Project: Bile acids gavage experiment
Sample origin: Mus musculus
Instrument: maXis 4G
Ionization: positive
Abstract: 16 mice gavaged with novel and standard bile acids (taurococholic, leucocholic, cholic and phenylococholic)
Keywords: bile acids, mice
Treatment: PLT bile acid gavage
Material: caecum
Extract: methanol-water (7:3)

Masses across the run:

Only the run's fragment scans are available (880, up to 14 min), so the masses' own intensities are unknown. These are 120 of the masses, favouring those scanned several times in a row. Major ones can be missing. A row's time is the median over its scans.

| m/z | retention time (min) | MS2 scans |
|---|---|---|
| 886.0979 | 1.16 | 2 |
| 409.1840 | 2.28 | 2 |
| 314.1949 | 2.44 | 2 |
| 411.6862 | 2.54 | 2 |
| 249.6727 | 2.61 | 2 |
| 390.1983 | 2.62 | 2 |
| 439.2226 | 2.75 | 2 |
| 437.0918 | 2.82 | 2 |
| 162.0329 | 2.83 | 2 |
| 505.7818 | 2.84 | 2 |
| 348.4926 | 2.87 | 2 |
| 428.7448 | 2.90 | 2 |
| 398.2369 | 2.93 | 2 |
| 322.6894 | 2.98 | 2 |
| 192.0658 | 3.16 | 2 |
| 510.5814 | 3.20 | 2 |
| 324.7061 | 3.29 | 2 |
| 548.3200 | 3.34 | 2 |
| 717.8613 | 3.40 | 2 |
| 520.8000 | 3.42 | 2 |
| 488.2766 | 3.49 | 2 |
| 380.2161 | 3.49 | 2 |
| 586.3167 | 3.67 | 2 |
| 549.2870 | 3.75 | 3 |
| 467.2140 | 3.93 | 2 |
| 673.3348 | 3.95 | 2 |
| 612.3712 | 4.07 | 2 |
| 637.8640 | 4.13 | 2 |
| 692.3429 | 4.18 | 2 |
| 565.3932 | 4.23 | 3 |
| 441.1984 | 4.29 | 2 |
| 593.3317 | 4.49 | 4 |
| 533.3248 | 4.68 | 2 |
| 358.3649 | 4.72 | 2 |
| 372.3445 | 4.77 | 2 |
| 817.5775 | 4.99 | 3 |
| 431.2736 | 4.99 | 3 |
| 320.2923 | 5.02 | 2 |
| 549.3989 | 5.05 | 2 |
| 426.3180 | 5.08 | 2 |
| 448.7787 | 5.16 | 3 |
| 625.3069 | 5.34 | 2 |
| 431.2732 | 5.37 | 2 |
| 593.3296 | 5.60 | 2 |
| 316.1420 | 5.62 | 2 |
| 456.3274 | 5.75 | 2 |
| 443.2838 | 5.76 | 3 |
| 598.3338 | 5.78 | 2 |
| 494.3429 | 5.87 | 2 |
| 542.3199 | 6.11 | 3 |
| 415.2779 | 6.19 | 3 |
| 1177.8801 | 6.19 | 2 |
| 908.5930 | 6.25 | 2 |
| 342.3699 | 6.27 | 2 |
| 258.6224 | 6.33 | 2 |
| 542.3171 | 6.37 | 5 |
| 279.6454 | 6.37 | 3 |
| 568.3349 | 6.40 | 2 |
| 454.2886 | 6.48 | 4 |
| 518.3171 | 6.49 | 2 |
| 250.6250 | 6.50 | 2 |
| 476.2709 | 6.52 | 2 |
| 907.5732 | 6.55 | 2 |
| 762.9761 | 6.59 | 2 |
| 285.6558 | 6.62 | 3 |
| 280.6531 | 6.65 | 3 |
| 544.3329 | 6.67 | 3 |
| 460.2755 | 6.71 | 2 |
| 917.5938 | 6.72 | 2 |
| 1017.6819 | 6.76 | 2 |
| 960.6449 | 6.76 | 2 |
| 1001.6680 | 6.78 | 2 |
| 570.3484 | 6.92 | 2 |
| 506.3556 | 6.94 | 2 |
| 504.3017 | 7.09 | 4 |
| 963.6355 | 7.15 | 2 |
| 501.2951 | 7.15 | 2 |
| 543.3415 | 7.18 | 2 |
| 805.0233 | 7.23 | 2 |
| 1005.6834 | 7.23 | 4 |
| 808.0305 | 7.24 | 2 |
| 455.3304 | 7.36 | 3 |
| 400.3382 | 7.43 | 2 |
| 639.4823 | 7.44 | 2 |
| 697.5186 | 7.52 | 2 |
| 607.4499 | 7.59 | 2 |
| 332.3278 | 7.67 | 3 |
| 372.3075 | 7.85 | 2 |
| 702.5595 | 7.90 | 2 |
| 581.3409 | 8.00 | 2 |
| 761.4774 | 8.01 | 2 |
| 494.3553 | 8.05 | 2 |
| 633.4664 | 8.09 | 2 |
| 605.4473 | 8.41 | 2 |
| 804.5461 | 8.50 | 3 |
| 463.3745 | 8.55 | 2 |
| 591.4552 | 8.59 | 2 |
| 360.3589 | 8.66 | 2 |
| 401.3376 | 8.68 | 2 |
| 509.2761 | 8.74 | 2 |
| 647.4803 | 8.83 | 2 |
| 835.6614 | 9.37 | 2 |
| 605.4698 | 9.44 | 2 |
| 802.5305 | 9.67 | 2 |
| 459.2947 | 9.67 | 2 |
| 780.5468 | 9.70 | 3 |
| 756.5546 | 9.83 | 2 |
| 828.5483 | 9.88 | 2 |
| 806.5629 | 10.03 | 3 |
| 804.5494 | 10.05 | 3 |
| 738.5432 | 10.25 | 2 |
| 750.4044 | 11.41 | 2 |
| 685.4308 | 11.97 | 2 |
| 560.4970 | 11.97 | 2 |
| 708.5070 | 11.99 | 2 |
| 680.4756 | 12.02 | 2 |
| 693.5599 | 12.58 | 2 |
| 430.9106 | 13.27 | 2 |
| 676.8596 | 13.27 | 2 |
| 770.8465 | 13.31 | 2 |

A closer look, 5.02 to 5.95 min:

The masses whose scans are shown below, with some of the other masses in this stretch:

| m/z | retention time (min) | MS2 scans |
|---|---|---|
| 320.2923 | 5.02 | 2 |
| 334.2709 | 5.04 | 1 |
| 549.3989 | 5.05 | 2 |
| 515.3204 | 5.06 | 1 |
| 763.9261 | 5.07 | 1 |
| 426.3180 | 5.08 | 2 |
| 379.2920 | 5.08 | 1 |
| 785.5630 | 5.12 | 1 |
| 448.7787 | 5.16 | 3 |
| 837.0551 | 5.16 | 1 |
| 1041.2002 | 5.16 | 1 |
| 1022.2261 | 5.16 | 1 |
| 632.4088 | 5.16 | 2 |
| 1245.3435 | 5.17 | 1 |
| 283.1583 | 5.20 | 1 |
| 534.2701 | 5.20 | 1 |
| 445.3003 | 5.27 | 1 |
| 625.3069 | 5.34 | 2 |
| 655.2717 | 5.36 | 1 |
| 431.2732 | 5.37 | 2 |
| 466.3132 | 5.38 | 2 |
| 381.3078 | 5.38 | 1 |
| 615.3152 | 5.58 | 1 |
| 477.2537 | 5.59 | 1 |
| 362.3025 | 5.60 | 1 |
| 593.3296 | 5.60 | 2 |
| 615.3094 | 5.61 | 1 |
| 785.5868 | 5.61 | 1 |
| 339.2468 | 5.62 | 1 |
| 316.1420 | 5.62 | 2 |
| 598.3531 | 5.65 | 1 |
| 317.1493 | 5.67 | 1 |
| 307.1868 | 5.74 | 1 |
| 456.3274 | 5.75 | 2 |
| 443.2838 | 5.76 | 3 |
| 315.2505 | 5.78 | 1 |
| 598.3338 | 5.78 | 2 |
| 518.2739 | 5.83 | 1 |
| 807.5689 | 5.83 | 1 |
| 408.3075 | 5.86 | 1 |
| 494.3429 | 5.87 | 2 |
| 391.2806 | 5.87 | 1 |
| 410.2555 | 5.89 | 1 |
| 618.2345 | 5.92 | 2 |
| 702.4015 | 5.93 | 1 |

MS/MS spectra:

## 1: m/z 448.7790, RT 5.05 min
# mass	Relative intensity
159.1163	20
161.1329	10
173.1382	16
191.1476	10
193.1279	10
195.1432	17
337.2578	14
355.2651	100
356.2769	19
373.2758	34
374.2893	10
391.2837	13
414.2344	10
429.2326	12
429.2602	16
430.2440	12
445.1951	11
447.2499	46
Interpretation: Small ions: 161.1329 C12H17+. No formula scored well. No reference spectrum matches.

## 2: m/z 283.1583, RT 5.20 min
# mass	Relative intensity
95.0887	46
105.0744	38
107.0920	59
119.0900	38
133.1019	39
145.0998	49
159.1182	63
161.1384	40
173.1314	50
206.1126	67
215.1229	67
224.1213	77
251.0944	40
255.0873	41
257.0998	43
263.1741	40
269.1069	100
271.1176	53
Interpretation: Small ions: 133.1019 C10H13+. No formula scored well. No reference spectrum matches.

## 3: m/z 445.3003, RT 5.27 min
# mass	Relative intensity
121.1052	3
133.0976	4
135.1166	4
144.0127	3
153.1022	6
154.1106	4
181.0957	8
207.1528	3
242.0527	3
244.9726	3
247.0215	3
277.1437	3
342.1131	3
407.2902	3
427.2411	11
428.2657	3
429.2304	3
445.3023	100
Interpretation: Small ions: 135.1166 C10H15+, 133.0976 C5H13N2O2+. No formula scored well. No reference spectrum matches.

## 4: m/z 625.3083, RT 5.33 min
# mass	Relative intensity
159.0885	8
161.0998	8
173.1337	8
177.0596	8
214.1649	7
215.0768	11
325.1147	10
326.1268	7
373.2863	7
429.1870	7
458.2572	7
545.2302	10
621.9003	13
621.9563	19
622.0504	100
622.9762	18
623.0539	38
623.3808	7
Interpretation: Small ions: 173.1337 C13H17+. No formula scored well. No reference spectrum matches.

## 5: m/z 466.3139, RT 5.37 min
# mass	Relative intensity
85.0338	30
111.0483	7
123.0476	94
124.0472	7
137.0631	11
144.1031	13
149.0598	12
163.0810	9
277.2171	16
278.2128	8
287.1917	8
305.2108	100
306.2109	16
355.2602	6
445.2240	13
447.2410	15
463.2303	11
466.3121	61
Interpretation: Small ions: 144.1031 C7H14NO2+. No formula scored well. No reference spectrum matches.

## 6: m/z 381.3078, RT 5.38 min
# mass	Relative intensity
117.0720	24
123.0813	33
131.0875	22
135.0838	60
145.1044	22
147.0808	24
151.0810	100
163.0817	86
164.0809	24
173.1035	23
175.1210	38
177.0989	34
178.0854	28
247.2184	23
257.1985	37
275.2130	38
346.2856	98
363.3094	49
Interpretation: Small ions: 173.1035 C6H13N4O2+, 123.0813 C8H11O+. No formula scored well. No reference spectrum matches.

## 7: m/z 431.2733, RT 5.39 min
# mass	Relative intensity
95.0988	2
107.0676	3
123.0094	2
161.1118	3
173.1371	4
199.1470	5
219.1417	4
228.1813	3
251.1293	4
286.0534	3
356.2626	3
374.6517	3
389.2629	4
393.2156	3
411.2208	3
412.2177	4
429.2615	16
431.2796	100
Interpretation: The ion is C24H40NaO5+. This scan alone may not settle the call.

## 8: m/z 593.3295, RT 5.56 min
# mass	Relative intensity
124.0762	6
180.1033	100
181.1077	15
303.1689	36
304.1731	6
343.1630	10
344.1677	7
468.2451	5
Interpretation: Tentatively Urobilinogen, CCC1=C(C)C(Cc2[nH]c(Cc3[nH]c(CC4NC(=O)C(C)=C4CC)c(C)c3CCC(=O)O)c(CCC(=O)O)c2C)NC1=O (C33H44N4O6, [M+H]+). (p = 0.65).
Ranked candidates for C33H44N4O6 [M+H]+: 0.65 Urobilinogen, CCC1=C(C)C(Cc2[nH]c(Cc3[nH]c(CC4NC(=O)C(C)=C4CC)c(C)c3CCC(=O)O)c(CCC(=O)O)c2C)NC1=O; 0.06 CCC1=C(C)C(Cc2[nH]c(Cc3[nH]c(CC4NC(=O)C(CC)=C4C)c(C)c3CCC(=O)O)c(CCC(=O)O)c2C)NC1=O; 0.29 not listed
Annotated peaks: 343.1630 C14H23N4O6+; 180.1033 C10H14NO2+; 124.0762 C7H10NO+

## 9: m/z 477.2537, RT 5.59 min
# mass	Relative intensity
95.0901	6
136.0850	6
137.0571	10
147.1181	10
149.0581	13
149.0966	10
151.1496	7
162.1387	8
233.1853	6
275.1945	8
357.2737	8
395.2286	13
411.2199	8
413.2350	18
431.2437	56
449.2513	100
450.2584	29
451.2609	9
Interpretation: Small ions: 149.0966 C10H13O+. No formula scored well. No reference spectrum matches.

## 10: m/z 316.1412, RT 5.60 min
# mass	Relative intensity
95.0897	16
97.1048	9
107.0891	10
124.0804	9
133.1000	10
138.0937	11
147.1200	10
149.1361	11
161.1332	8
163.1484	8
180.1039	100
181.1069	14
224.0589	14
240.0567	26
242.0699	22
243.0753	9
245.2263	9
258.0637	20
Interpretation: Small ions: 163.1484 C12H19+, 161.1332 C12H17+. No formula scored well. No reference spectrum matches.

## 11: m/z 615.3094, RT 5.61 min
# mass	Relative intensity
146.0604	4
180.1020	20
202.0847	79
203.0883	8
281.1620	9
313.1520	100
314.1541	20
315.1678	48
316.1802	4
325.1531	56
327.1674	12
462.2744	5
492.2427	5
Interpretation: Appears at about the same time as scan 8, and together they fit one molecule, C33H44N4O6, as [M+H]+ there and [M+Na]+ here. Tentatively Urobilinogen, CCC1=C(C)C(Cc2[nH]c(Cc3[nH]c(CC4NC(=O)C(C)=C4CC)c(C)c3CCC(=O)O)c(CCC(=O)O)c2C)NC1=O (C33H44N4O6, [M+Na]+). (p = 0.55). Class: Tetrapyrroles and derivatives.
Ranked candidates for C33H44N4O6 [M+Na]+: 0.55 Urobilinogen, CCC1=C(C)C(Cc2[nH]c(Cc3[nH]c(CC4NC(=O)C(C)=C4CC)c(C)c3CCC(=O)O)c(CCC(=O)O)c2C)NC1=O; 0.16 CCC1=C(C)C(Cc2[nH]c(Cc3[nH]c(CC4NC(=O)C(CC)=C4C)c(C)c3CCC(=O)O)c(CCC(=O)O)c2C)NC1=O; 0.29 not listed
Annotated peaks: 202.0847 C10H13NNaO2+; 180.1020 C10H14NO2+; 146.0604 C9H8NO+

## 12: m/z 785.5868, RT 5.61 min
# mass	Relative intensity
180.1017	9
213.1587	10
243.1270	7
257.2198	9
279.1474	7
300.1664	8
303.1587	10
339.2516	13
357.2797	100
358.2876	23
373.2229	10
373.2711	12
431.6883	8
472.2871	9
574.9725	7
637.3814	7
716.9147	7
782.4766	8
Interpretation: The ion is C48H81O8+. (p = 0.91).
Annotated peaks: 373.2229 C19H33O7+; 358.2876 C24H38O2+•; 357.2797 C24H37O2+; 303.1587 C18H23O4+

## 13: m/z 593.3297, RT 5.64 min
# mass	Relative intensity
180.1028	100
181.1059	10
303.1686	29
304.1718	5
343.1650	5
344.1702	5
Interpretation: Tentatively Urobilinogen, CCC1=C(C)C(Cc2[nH]c(Cc3[nH]c(CC4NC(=O)C(C)=C4CC)c(C)c3CCC(=O)O)c(CCC(=O)O)c2C)NC1=O (C33H44N4O6, [M+H]+). (p = 0.65).
Ranked candidates for C33H44N4O6 [M+H]+: 0.65 Urobilinogen, CCC1=C(C)C(Cc2[nH]c(Cc3[nH]c(CC4NC(=O)C(C)=C4CC)c(C)c3CCC(=O)O)c(CCC(=O)O)c2C)NC1=O; 0.06 CCC1=C(C)C(Cc2[nH]c(Cc3[nH]c(CC4NC(=O)C(CC)=C4C)c(C)c3CCC(=O)O)c(CCC(=O)O)c2C)NC1=O; 0.29 not listed
Annotated peaks: 343.1650 C19H23N2O4+; 180.1028 C10H14NO2+

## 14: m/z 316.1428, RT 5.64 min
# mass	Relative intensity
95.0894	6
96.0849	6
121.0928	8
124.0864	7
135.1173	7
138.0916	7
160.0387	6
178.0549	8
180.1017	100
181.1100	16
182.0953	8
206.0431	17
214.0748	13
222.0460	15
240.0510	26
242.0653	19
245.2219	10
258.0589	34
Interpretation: Ion formula probably C17H19FN3O2+. (p = 0.52).
Ranked candidates for C17H18FN3O2 [M+H]+: 0.40 1-(4-fluorophenyl)-4-[(4-nitrophenyl)methyl]piperazine, O=[N+]([O-])c1ccc(CN2CCN(c3ccc(F)cc3)CC2)cc1; 0.60 not listed
Annotated peaks: 214.0748 C12H10N2O2+•; 181.1100 C10H15NO2+•; 180.1017 C10H14NO2+ loss of C7H5FN2; 138.0916 C8H12NO+ loss of C9H7FN2O; 135.1173 C10H15+ loss of C7H4FN3O2; 124.0864 C6H10N3+ loss of C11H9FO2

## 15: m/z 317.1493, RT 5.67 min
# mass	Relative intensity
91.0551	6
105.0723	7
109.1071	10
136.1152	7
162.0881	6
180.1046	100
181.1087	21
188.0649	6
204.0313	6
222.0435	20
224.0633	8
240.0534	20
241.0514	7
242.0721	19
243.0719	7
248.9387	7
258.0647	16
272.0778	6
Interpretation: Small ions: 91.0551 C7H7+. No formula scored well. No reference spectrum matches.

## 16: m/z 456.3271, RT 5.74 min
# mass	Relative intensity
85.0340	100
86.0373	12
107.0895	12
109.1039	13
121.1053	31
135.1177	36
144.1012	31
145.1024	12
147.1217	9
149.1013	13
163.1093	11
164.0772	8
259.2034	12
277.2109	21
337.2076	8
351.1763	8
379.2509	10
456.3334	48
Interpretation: Ion formula probably C25H46NO6+. Some main peaks are unassigned, so the spectrum may be mixed.

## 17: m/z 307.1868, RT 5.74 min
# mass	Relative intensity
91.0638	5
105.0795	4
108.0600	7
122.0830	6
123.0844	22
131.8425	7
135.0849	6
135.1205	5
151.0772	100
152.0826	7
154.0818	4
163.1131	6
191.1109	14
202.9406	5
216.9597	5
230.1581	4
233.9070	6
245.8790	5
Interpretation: The ion is C18H27O4+. This scan alone may not settle the call. Some main peaks are unassigned, so the spectrum may be mixed.

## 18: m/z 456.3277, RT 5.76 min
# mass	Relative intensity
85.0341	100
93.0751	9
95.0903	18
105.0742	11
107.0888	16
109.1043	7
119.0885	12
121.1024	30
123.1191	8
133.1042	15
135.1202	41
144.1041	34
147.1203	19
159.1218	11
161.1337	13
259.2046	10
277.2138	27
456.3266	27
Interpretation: Ion formula probably C25H46NO6+. Some main peaks are unassigned, so the spectrum may be mixed.

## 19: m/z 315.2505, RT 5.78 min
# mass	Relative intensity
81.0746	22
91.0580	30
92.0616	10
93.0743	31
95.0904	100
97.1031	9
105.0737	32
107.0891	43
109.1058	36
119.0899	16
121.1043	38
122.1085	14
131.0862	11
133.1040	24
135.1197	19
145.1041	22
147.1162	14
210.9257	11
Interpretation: The ion is C18H35O4+. This scan alone may not settle the call. Some main peaks are unassigned, so the spectrum may be mixed.

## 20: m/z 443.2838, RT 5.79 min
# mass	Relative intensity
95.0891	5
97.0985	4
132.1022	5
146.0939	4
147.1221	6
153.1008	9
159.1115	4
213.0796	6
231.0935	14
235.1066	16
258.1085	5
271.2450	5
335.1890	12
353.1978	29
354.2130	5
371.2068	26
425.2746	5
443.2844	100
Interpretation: Small ions: 132.1022 C6H14NO2+. No formula scored well. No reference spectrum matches.

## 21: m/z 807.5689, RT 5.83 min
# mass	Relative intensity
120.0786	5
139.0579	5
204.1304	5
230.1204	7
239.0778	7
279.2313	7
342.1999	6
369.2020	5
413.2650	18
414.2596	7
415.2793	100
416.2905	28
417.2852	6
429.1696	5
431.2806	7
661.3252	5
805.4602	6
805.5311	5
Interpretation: The ion is C48H80NaO8+.

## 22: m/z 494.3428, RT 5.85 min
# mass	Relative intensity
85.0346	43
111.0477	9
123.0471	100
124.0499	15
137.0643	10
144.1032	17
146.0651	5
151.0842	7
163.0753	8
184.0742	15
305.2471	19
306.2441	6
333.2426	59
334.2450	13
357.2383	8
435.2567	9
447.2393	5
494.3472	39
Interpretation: Ion formula probably C28H48NO6+. Some main peaks are unassigned, so the spectrum may be mixed.

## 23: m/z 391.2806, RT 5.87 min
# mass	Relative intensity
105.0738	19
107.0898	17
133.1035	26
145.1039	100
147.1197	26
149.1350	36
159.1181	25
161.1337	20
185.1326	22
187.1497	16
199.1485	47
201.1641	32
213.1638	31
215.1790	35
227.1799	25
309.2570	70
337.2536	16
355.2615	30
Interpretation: Neutral formula C24H38O4 ([M+H]+); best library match 12-Ketolithocholic acid, SMILES CC(CCC(=O)O)C1CCC2C3CCC4CC(O)CCC4(C)C3CC(=O)C12C.
Annotated peaks: 337.2536 C24H33O+ loss of 3 H2O; 309.2570 C23H33+; 227.1799 C17H23+ loss of C7H16O4; 215.1790 C16H23+ loss of C8H16O4; 213.1638 C16H21+ loss of C8H18O4; 201.1641 C15H21+ loss of C9H18O4; 199.1485 C15H19+ loss of C9H20O4; 185.1326 C14H17+; 161.1337 C12H17+; 159.1181 C12H15+

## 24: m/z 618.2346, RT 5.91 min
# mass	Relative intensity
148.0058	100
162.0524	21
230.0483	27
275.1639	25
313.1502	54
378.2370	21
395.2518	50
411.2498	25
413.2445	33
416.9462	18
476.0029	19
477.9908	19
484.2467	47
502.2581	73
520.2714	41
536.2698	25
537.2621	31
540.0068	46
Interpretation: Likely formula C26H45NO10S2 ([M+Na]+, ion C26H45NNaO10S2+). This scan alone may not settle the call. (p = 0.86).
Ranked candidates for C26H45NO10S2 [M+Na]+: 0.17 3-Sulfocholyltaurine, CC(CCC(=O)NCCS(=O)(=O)O)C1CCC2C3C(O)CC4CC(OS(=O)(=O)O)CCC4(C)C3CC(O)C12C; 0.07 CC(CCC(=O)NCCS(=O)(=O)O)C1CCC2C3C(OS(=O)(=O)O)CC4CC(O)CCC4(C)C3CC(O)C12C; 0.04 CC(CCC(=O)NCCS(=O)(=O)O)C1CCC2C3C(O)CC4CC(O)CCC4(C)C3CC(OS(=O)(=O)O)C12C (in silico); 0.72 not listed
Annotated peaks: 537.2621 C24H43NO10S+•; 520.2714 C26H43NNaO6S+ loss of H2O4S; 230.0483 C9H12NO4S+; 162.0524 C7H9NNaO2+; 148.0058 C4H6NO3S+

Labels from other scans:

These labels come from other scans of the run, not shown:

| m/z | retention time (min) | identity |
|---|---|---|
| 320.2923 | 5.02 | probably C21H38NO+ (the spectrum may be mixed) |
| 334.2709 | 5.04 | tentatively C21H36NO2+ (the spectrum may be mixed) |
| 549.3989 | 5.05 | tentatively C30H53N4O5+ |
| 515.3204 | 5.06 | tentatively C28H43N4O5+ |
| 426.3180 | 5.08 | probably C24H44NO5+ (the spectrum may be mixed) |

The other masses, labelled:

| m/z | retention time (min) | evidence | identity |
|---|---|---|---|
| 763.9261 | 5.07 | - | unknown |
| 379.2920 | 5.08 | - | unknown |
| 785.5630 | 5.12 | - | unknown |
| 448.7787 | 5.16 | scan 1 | unknown |
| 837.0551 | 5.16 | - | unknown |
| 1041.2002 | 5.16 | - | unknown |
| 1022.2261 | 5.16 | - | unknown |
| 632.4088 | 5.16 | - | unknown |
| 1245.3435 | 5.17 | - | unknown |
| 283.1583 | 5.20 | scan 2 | unknown |
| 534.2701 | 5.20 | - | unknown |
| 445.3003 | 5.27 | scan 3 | unknown |
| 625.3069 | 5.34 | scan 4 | unknown |
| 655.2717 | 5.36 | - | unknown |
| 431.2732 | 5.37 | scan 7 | probably C24H40NaO5+ |
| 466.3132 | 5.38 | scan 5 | unknown |
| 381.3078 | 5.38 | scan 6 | unknown |
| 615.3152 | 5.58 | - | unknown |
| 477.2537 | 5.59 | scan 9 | unknown |
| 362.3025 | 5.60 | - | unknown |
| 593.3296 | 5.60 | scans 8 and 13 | tentatively Urobilinogen, C33H44N4O6 [M+H]+ |
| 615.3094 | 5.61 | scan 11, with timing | probably [M+Na]+ of the molecule that gives 593.3296 (tentatively Urobilinogen) |
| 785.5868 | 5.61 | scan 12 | C48H81O8+ |
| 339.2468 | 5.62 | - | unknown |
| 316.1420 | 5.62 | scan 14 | tentatively C17H19FN3O2+ |
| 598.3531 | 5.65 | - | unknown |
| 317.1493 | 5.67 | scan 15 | unknown |
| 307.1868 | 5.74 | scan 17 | probably C18H27O4+ (the spectrum may be mixed) |
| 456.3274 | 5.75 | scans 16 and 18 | tentatively C25H46NO6+ (the spectrum may be mixed) |
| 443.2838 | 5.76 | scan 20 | unknown |
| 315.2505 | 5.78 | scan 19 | probably C18H35O4+ (the spectrum may be mixed) |
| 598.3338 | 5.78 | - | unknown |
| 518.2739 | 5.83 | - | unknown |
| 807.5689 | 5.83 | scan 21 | probably C48H80NaO8+ |
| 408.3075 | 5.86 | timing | probably [M+NH4]+ of the molecule that gives 391.2806 (putatively 12-Ketolithocholic acid) |
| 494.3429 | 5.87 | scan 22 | tentatively C28H48NO6+ (the spectrum may be mixed) |
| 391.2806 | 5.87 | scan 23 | putatively 12-Ketolithocholic acid, C24H38O4 [M+H]+ |
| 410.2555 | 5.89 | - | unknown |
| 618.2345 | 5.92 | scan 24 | probably C26H45NO10S2 [M+Na]+ |
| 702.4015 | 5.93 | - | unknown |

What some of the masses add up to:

- At 5.60 min, 2 masses probably come from one molecule, tentatively Urobilinogen (C33H44N4O6): 593.3296 [M+H]+ and 615.3094 [M+Na]+.
- At 5.87 min, 2 masses probably come from one molecule, putatively 12-Ketolithocholic acid (C24H38O4): 391.2806 [M+H]+ and 408.3075 [M+NH4]+.